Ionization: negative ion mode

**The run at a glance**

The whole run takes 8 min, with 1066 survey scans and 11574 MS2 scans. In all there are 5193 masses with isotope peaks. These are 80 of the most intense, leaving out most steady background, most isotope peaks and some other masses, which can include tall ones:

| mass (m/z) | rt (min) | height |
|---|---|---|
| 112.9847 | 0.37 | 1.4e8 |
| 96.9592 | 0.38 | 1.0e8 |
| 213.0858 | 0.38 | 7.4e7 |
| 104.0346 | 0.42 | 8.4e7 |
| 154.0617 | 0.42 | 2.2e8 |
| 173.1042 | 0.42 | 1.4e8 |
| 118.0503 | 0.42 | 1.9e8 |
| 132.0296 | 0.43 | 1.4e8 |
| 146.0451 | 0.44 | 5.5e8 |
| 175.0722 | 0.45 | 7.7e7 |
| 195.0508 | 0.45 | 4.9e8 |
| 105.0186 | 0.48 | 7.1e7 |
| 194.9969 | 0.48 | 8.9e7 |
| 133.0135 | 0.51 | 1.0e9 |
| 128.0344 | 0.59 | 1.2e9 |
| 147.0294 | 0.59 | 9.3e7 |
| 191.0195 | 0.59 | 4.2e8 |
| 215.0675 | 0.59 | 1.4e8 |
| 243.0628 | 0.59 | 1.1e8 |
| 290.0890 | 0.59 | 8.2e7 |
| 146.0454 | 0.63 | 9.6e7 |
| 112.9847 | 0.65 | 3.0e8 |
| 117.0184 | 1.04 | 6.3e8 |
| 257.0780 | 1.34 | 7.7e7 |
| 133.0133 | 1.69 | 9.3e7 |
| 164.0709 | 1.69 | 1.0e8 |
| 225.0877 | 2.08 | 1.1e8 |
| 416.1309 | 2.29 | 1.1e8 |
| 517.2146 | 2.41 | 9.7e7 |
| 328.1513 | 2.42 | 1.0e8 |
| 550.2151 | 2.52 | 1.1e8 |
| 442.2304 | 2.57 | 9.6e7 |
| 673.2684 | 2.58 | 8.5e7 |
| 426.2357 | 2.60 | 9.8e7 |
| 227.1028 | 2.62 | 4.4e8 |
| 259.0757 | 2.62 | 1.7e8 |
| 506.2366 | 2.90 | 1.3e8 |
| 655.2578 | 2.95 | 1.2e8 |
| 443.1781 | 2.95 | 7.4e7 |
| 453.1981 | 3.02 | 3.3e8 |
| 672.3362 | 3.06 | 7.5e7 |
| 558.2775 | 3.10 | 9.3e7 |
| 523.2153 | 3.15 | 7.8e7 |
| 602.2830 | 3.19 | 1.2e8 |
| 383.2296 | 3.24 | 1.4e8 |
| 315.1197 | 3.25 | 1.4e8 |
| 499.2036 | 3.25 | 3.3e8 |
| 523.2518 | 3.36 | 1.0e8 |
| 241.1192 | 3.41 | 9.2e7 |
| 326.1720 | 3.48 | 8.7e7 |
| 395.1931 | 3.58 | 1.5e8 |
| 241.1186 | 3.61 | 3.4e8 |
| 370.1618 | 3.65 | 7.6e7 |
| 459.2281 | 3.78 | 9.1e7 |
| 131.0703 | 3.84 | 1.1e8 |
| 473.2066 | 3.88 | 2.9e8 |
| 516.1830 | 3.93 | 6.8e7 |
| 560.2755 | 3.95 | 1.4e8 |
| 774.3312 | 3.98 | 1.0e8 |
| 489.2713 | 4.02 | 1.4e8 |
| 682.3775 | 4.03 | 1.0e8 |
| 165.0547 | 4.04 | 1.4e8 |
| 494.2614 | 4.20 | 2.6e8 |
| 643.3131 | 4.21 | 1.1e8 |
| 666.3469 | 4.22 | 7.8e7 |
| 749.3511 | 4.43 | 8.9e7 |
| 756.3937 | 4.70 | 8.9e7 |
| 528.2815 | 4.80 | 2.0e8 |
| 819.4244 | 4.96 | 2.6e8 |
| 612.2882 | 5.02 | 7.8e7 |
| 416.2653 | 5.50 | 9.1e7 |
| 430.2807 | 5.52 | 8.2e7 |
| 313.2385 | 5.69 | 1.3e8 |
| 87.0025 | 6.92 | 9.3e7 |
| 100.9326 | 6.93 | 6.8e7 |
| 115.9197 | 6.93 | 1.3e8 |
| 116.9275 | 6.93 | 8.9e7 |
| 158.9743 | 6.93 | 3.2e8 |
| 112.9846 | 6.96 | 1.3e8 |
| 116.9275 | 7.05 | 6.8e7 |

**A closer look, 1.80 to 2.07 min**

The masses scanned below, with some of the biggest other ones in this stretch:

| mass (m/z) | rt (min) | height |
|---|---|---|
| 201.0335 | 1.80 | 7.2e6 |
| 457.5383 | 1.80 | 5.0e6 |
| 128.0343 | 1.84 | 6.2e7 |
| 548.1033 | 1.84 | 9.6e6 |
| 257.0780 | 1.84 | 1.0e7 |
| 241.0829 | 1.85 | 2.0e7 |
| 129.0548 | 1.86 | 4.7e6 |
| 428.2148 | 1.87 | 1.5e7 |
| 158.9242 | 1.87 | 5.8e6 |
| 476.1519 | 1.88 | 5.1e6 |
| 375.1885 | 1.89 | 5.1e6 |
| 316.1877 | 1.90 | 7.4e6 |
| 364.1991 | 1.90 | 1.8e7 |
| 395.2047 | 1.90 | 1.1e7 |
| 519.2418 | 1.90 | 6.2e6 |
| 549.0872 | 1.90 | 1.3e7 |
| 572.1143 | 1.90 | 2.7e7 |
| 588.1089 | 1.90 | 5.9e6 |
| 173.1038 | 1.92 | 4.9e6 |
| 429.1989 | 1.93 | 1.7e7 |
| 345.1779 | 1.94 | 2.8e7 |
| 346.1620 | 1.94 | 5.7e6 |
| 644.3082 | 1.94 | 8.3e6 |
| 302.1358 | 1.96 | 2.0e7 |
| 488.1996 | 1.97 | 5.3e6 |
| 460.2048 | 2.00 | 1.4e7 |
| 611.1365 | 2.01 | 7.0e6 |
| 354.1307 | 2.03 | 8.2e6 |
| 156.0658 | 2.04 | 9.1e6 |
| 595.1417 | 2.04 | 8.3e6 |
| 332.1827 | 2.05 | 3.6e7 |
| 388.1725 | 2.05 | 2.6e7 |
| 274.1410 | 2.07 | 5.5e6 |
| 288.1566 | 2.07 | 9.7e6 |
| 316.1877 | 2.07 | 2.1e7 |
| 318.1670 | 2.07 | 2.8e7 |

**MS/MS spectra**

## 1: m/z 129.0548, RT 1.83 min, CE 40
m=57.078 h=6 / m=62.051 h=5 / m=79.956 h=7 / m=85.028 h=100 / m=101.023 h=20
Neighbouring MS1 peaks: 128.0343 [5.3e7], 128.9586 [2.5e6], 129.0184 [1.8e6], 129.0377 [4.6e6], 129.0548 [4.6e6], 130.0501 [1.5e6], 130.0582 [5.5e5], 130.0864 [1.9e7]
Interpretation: Ion formula probably C6H9O3-. Estimated probability 0.52. The spectrum may be mixed.
Peak formulas, by exact mass:
- 101.023 C4H5O3- (loss of C2H4)
- 85.028 C4H5O2- (loss of C2H4O)

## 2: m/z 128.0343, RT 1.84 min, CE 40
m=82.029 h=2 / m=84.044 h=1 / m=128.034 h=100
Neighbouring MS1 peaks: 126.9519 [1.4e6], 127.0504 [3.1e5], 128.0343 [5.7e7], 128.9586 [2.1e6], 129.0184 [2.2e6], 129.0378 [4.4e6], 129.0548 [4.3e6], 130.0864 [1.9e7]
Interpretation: The ion is C5H6NO3-. Estimated probability 1.00. Likely class: Carboxylic acids and derivatives.
Peak formulas, by exact mass:
- 128.034 precursor
- 84.044 C4H6NO- (loss of CO2)
- 82.029 C4H4NO- (loss of CH2O2)

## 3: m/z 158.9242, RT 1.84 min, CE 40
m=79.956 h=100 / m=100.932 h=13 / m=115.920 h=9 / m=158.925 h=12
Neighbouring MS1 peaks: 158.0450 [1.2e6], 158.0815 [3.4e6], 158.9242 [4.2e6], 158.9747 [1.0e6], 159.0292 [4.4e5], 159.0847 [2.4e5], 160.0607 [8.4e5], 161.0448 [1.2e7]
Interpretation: Likely inorganic or metal-containing ion. Estimated probability 0.80.

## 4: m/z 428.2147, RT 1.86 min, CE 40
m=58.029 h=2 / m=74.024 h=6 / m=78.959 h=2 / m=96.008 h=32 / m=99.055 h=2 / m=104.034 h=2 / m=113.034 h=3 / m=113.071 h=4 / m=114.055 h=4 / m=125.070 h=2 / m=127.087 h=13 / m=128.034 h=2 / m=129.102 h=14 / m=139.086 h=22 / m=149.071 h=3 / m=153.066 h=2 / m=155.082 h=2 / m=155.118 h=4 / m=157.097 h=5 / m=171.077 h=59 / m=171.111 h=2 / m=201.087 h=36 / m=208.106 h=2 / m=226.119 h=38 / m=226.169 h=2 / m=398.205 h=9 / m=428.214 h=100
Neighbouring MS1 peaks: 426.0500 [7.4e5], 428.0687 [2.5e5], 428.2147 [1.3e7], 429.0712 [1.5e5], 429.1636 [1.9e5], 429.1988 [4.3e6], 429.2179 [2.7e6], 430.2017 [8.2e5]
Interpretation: The ion is C18H30N5O7-. Estimated probability 1.00. Likely class: Polypeptides.
Peak formulas, by exact mass:
- 428.214 precursor
- 226.119 C10H16N3O3-
- 201.087 C8H13N2O4-
- 171.077 C7H11N2O3-
- 157.097 C7H13N2O2-
- 155.118 C8H15N2O-
- 149.071 C8H9N2O-
- 139.086 C7H11N2O-
- 129.102 C6H13N2O-
- 127.087 C6H11N2O-
- 125.070 C6H9N2O-
- 114.055 C5H8NO2-
- 113.071 C5H9N2O-
- 113.034 C4H5N2O2-
- 96.008 C4H2NO2-
- 74.024 C2H4NO2-

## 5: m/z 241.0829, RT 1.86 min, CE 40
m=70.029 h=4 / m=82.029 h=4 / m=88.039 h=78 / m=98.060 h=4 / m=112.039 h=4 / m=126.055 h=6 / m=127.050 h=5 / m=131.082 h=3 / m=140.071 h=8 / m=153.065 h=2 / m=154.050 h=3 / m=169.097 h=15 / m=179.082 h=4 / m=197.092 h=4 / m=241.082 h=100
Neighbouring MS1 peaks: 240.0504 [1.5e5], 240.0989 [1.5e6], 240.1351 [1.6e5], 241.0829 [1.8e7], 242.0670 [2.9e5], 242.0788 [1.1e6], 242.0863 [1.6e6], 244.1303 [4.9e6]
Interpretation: Ion formula probably C10H13N2O5-. Estimated probability 0.73.
Peak formulas, by exact mass:
- 241.082 precursor
- 197.092 C9H13N2O3- (loss of CO2)
- 179.082 C9H11N2O2- (loss of CH2O3)
- 169.097 C8H13N2O2- (loss of C2O3)
- 140.071 C7H10NO2-
- 127.050 C5H7N2O2-
- 126.055 C6H8NO2-
- 112.039 C5H6NO2-
- 98.060 C5H8NO-
- 88.039 C3H6NO2-
- 82.029 C4H4NO-
- 70.029 C3H4NO-

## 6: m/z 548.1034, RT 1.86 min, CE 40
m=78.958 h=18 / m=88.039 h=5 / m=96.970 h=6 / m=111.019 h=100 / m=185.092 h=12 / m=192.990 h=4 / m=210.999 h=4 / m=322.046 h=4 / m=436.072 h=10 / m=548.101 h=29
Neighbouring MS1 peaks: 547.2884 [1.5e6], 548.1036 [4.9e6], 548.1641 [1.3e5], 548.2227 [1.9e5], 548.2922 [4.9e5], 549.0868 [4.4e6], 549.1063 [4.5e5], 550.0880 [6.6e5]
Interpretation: Tentatively Nc1ccn(C2OC(COP(=O)(O)OC3C(CO)OC(n4ccc(=O)[nH]c4=O)C3O)C(O)C2O)c(=O)n1 or a related isomer (C18H24N5O13P, [M-H]-). Estimated probability 0.52. Likely class: Pyrimidine nucleotides.
Peak formulas, by exact mass:
- 548.101 precursor
- 111.019 C4H3N2O2-
- 96.970 H2O4P-
- 88.039 C3H6NO2-
- 78.958 O3P-
Chance of each structure for C18H24N5O13P [M-H]-:
- Nc1ccn(C2OC(COP(=O)(O)OC3C(CO)OC(n4ccc(=O)[nH]c4=O)C3O)C(O)C2O)c(=O)n1, p=34%
- Nc1ccn(C2OC(CO)C(OP(=O)(O)OCC3OC(n4ccc(=O)[nH]c4=O)C(O)C3O)C2O)c(=O)n1, p=34%
- Nc1ccn(C2OC(COP(=O)(O)OC3C(O)C(CO)OC3n3ccc(=O)[nH]c3=O)C(O)C2O)c(=O)n1, p=3%
- not listed, p=29%

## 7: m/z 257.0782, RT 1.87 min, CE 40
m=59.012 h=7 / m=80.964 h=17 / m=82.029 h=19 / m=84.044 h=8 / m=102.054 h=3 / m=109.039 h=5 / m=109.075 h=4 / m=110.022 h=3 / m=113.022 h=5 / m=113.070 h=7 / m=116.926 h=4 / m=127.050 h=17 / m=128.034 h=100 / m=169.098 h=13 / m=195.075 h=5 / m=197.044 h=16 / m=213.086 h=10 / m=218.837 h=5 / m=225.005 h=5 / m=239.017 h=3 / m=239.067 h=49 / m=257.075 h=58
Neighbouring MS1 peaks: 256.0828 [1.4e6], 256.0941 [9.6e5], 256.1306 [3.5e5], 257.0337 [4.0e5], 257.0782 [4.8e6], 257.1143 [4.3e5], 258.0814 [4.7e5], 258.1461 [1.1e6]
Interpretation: The ion is C10H13N2O6-. Estimated probability 1.00. Likely class: Carboxylic acids and derivatives.
Peak formulas, by exact mass:
- 257.075 precursor
- 239.067 C10H11N2O5- (loss of H2O)
- 213.086 C9H13N2O4- (loss of CO2)
- 197.044 C9H9O5- (loss of CH4N2O)
- 195.075 C9H11N2O3- (loss of CH2O3)
- 169.098 C8H13N2O2- (loss of C2O4)
- 128.034 C5H6NO3-
- 127.050 C5H7N2O2-
- 113.070 C5H9N2O-
- 113.022 C5H5O3-
- 109.039 C5H5N2O-
- 84.044 C4H6NO-
- 82.029 C4H4NO-
- 59.012 C2H3O2-

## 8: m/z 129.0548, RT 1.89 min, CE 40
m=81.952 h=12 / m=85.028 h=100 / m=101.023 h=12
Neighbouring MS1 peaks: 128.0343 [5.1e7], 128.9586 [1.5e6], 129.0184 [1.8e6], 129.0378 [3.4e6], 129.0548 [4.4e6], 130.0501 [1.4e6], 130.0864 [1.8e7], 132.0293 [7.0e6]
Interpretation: Ion formula probably C6H9O3-. Estimated probability 0.78. The spectrum may be mixed.
Peak formulas, by exact mass:
- 101.023 C4H5O3- (loss of C2H4)
- 85.028 C4H5O2- (loss of C2H4O)

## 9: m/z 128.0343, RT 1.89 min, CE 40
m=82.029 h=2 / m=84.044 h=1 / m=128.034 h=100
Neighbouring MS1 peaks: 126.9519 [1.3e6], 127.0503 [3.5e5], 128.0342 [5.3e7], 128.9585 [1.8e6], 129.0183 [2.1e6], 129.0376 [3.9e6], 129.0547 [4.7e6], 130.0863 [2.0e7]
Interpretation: The ion is C5H6NO3-. Estimated probability 1.00. Likely class: Carboxylic acids and derivatives.
Peak formulas, by exact mass:
- 128.034 precursor
- 84.044 C4H6NO- (loss of CO2)
- 82.029 C4H4NO- (loss of CH2O2)

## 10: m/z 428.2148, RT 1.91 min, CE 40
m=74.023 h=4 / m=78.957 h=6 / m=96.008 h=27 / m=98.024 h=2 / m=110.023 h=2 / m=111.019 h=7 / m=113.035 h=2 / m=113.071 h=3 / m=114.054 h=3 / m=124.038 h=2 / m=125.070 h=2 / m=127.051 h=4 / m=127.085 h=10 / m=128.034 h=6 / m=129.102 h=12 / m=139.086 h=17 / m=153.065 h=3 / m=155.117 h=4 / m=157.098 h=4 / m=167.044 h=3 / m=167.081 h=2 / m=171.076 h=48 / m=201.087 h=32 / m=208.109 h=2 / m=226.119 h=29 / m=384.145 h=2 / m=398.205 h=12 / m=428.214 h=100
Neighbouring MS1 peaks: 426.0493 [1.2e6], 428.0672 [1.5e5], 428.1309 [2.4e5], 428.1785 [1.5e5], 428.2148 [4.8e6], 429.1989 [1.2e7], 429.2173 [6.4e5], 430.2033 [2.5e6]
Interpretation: The ion is C18H30N5O7-. Estimated probability 1.00. Likely class: Polypeptides.
Peak formulas, by exact mass:
- 428.214 precursor
- 226.119 C10H16N3O3-
- 201.087 C8H13N2O4-
- 171.076 C7H11N2O3-
- 167.044 C7H7N2O3-
- 157.098 C7H13N2O2-
- 155.117 C8H15N2O-
- 153.065 C7H9N2O2-
- 139.086 C7H11N2O-
- 129.102 C6H13N2O-
- 128.034 C5H6NO3-
- 127.051 C5H7N2O2-
- 125.070 C6H9N2O-
- 114.054 C5H8NO2-
- 113.071 C5H9N2O-
- 113.035 C4H5N2O2-
- 111.019 C4H3N2O2-
- 98.024 C4H4NO2-
- 96.008 C4H2NO2-
- 74.023 C2H4NO2-

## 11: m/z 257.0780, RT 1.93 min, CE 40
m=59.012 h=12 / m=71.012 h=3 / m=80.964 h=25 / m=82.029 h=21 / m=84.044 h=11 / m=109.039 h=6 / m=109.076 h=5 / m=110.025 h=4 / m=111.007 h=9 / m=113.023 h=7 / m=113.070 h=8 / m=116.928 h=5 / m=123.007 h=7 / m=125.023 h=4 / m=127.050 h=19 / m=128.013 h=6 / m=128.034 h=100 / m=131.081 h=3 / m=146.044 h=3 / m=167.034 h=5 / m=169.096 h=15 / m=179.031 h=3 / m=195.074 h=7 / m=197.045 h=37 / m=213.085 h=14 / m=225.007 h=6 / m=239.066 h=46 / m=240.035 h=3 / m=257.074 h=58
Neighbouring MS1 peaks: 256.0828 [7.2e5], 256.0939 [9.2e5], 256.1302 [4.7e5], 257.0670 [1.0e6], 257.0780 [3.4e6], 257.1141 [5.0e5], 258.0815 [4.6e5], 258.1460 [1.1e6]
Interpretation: The ion is C10H13N2O6-. Estimated probability 1.00. Likely class: Carboxylic acids and derivatives.
Peak formulas, by exact mass:
- 257.074 precursor
- 239.066 C10H11N2O5- (loss of H2O)
- 213.085 C9H13N2O4- (loss of CO2)
- 197.045 C9H9O5- (loss of CH4N2O)
- 195.074 C9H11N2O3- (loss of CH2O3)
- 169.096 C8H13N2O2- (loss of C2O4)
- 167.034 C8H7O4- (loss of C2H6N2O2)
- 128.034 C5H6NO3-
- 127.050 C5H7N2O2-
- 113.070 C5H9N2O-
- 113.023 C5H5O3-
- 111.007 C5H3O3-
- 109.076 C6H9N2-
- 109.039 C5H5N2O-
- 84.044 C4H6NO-
- 82.029 C4H4NO-
- 59.012 C2H3O2-

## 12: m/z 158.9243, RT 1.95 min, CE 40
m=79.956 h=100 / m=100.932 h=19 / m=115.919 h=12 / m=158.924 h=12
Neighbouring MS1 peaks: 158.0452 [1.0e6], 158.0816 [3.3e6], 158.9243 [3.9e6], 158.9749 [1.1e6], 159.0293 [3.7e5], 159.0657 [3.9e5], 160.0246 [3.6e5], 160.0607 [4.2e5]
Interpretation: Likely inorganic or metal-containing ion. Estimated probability 0.80.

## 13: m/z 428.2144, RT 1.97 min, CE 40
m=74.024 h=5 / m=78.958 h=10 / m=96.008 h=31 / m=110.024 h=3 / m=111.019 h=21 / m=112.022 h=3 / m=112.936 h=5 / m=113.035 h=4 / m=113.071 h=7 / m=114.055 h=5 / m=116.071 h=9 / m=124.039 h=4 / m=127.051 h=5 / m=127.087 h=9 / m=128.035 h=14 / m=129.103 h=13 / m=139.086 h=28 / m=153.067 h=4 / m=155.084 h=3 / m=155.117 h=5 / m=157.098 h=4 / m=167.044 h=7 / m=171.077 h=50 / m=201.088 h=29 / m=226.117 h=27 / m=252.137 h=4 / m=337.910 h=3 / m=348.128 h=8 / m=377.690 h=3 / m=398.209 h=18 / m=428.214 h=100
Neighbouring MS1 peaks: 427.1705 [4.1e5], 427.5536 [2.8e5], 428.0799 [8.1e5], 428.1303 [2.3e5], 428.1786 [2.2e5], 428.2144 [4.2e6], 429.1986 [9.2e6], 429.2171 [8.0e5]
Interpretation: The ion is C18H30N5O7-. Estimated probability 1.00. Likely class: Polypeptides.
Peak formulas, by exact mass:
- 428.214 precursor
- 348.128 C15H18N5O5-
- 226.117 C10H16N3O3-
- 171.077 C7H11N2O3-
- 167.044 C7H7N2O3-
- 157.098 C7H13N2O2-
- 155.117 C8H15N2O-
- 155.084 C12H11-
- 153.067 C7H9N2O2-
- 139.086 C7H11N2O-
- 129.103 C6H13N2O-
- 128.035 C5H6NO3-
- 127.087 C6H11N2O-
- 127.051 C5H7N2O2-
- 124.039 C6H6NO2-
- 116.071 C5H10NO2-
- 114.055 C5H8NO2-
- 113.071 C5H9N2O-
- 113.035 C4H5N2O2-
- 111.019 C4H3N2O2-
- 110.024 C5H4NO2-
- 96.008 C4H2NO2-
- 74.024 C2H4NO2-

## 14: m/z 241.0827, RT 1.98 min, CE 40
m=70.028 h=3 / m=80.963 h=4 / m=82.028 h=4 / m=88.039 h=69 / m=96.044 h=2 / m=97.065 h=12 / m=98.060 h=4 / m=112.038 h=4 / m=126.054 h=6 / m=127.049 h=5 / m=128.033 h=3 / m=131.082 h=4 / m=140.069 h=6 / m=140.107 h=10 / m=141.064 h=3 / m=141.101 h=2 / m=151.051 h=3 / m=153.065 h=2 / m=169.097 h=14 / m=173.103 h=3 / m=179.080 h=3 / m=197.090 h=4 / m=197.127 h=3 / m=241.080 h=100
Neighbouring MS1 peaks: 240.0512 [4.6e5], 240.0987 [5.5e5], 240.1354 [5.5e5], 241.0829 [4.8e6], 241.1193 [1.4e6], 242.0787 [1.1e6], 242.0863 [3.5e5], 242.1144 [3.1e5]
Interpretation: Ion formula probably C10H13N2O5-. Estimated probability 0.73.
Peak formulas, by exact mass:
- 241.080 precursor
- 197.090 C9H13N2O3- (loss of CO2)
- 179.080 C9H11N2O2- (loss of CH2O3)
- 169.097 C8H13N2O2- (loss of C2O3)
- 151.051 C7H7N2O2- (loss of C3H6O3)
- 140.069 C7H10NO2-
- 128.033 C5H6NO3-
- 127.049 C5H7N2O2-
- 126.054 C6H8NO2-
- 112.038 C5H6NO2-
- 98.060 C5H8NO-
- 97.065 C6H9O-
- 88.039 C3H6NO2-
- 82.028 C4H4NO-
- 70.028 C3H4NO-

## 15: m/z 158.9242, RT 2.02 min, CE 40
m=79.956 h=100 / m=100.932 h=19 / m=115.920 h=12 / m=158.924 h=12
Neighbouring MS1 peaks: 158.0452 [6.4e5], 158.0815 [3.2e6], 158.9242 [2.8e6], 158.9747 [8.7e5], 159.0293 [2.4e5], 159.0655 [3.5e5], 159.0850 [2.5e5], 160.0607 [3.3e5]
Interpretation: Likely inorganic or metal-containing ion. Estimated probability 0.80.

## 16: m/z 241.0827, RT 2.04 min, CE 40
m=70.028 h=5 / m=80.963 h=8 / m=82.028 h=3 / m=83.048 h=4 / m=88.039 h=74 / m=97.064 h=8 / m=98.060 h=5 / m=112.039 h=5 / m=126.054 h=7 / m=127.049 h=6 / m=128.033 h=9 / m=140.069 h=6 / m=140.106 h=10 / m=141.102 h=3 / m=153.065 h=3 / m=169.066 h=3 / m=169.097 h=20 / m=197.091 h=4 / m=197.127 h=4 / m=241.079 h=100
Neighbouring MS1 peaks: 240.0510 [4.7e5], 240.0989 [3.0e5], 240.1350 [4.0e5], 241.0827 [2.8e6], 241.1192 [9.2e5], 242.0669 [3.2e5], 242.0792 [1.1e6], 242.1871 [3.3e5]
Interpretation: Ion formula probably C10H13N2O5-. Estimated probability 0.73.
Peak formulas, by exact mass:
- 241.079 precursor
- 197.091 C9H13N2O3- (loss of CO2)
- 169.097 C8H13N2O2- (loss of C2O3)
- 153.065 C7H9N2O2- (loss of C3H4O3)
- 140.069 C7H10NO2-
- 128.033 C5H6NO3-
- 127.049 C5H7N2O2-
- 126.054 C6H8NO2-
- 112.039 C5H6NO2-
- 98.060 C5H8NO-
- 97.064 C6H9O-
- 88.039 C3H6NO2-
- 82.028 C4H4NO-
- 70.028 C3H4NO-

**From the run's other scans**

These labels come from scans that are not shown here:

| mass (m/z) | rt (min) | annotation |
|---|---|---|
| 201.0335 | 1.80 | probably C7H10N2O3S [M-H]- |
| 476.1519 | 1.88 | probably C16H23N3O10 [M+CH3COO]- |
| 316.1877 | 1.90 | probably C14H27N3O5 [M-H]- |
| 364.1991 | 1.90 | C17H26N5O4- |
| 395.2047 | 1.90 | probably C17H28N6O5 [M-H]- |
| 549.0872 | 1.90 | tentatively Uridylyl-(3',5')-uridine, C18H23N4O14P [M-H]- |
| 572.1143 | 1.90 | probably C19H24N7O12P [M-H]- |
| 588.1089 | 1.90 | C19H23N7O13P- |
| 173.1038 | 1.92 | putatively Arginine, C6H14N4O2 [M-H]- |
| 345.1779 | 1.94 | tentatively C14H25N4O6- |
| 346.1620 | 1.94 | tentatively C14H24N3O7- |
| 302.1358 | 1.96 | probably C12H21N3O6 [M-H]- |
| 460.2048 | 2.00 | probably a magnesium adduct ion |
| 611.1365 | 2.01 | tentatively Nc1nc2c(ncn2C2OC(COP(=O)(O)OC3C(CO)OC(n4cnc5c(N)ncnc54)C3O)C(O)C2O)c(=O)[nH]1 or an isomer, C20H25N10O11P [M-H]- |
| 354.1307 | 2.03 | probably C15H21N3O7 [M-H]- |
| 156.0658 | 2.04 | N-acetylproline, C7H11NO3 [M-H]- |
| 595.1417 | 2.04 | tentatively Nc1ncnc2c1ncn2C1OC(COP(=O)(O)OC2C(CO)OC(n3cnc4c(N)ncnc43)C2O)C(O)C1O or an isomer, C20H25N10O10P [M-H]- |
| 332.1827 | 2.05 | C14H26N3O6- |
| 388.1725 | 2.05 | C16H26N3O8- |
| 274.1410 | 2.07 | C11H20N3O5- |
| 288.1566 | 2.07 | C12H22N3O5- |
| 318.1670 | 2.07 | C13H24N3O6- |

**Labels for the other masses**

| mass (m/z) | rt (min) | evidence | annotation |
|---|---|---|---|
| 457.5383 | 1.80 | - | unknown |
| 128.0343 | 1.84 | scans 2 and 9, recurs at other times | C5H6NO3- (perhaps background, or a peak's tail) |
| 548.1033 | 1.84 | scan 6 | tentatively Nc1ccn(C2OC(COP(=O)(O)OC3C(CO)OC(n4ccc(=O)[nH]c4=O)C3O)C(O)C2O)c(=O)n1 or an isomer, C18H24N5O13P [M-H]- |
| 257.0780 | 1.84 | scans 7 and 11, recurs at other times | C10H13N2O6- (perhaps background, or a peak's tail) |
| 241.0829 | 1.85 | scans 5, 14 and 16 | tentatively C10H13N2O5- |
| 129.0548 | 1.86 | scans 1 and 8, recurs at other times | tentatively C6H9O3- (the spectrum may be mixed) (perhaps background, or a peak's tail) |
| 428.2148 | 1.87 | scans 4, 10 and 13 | C18H30N5O7- |
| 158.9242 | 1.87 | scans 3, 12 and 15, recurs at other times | probably an inorganic or metal-containing ion (perhaps background, or a peak's tail) |
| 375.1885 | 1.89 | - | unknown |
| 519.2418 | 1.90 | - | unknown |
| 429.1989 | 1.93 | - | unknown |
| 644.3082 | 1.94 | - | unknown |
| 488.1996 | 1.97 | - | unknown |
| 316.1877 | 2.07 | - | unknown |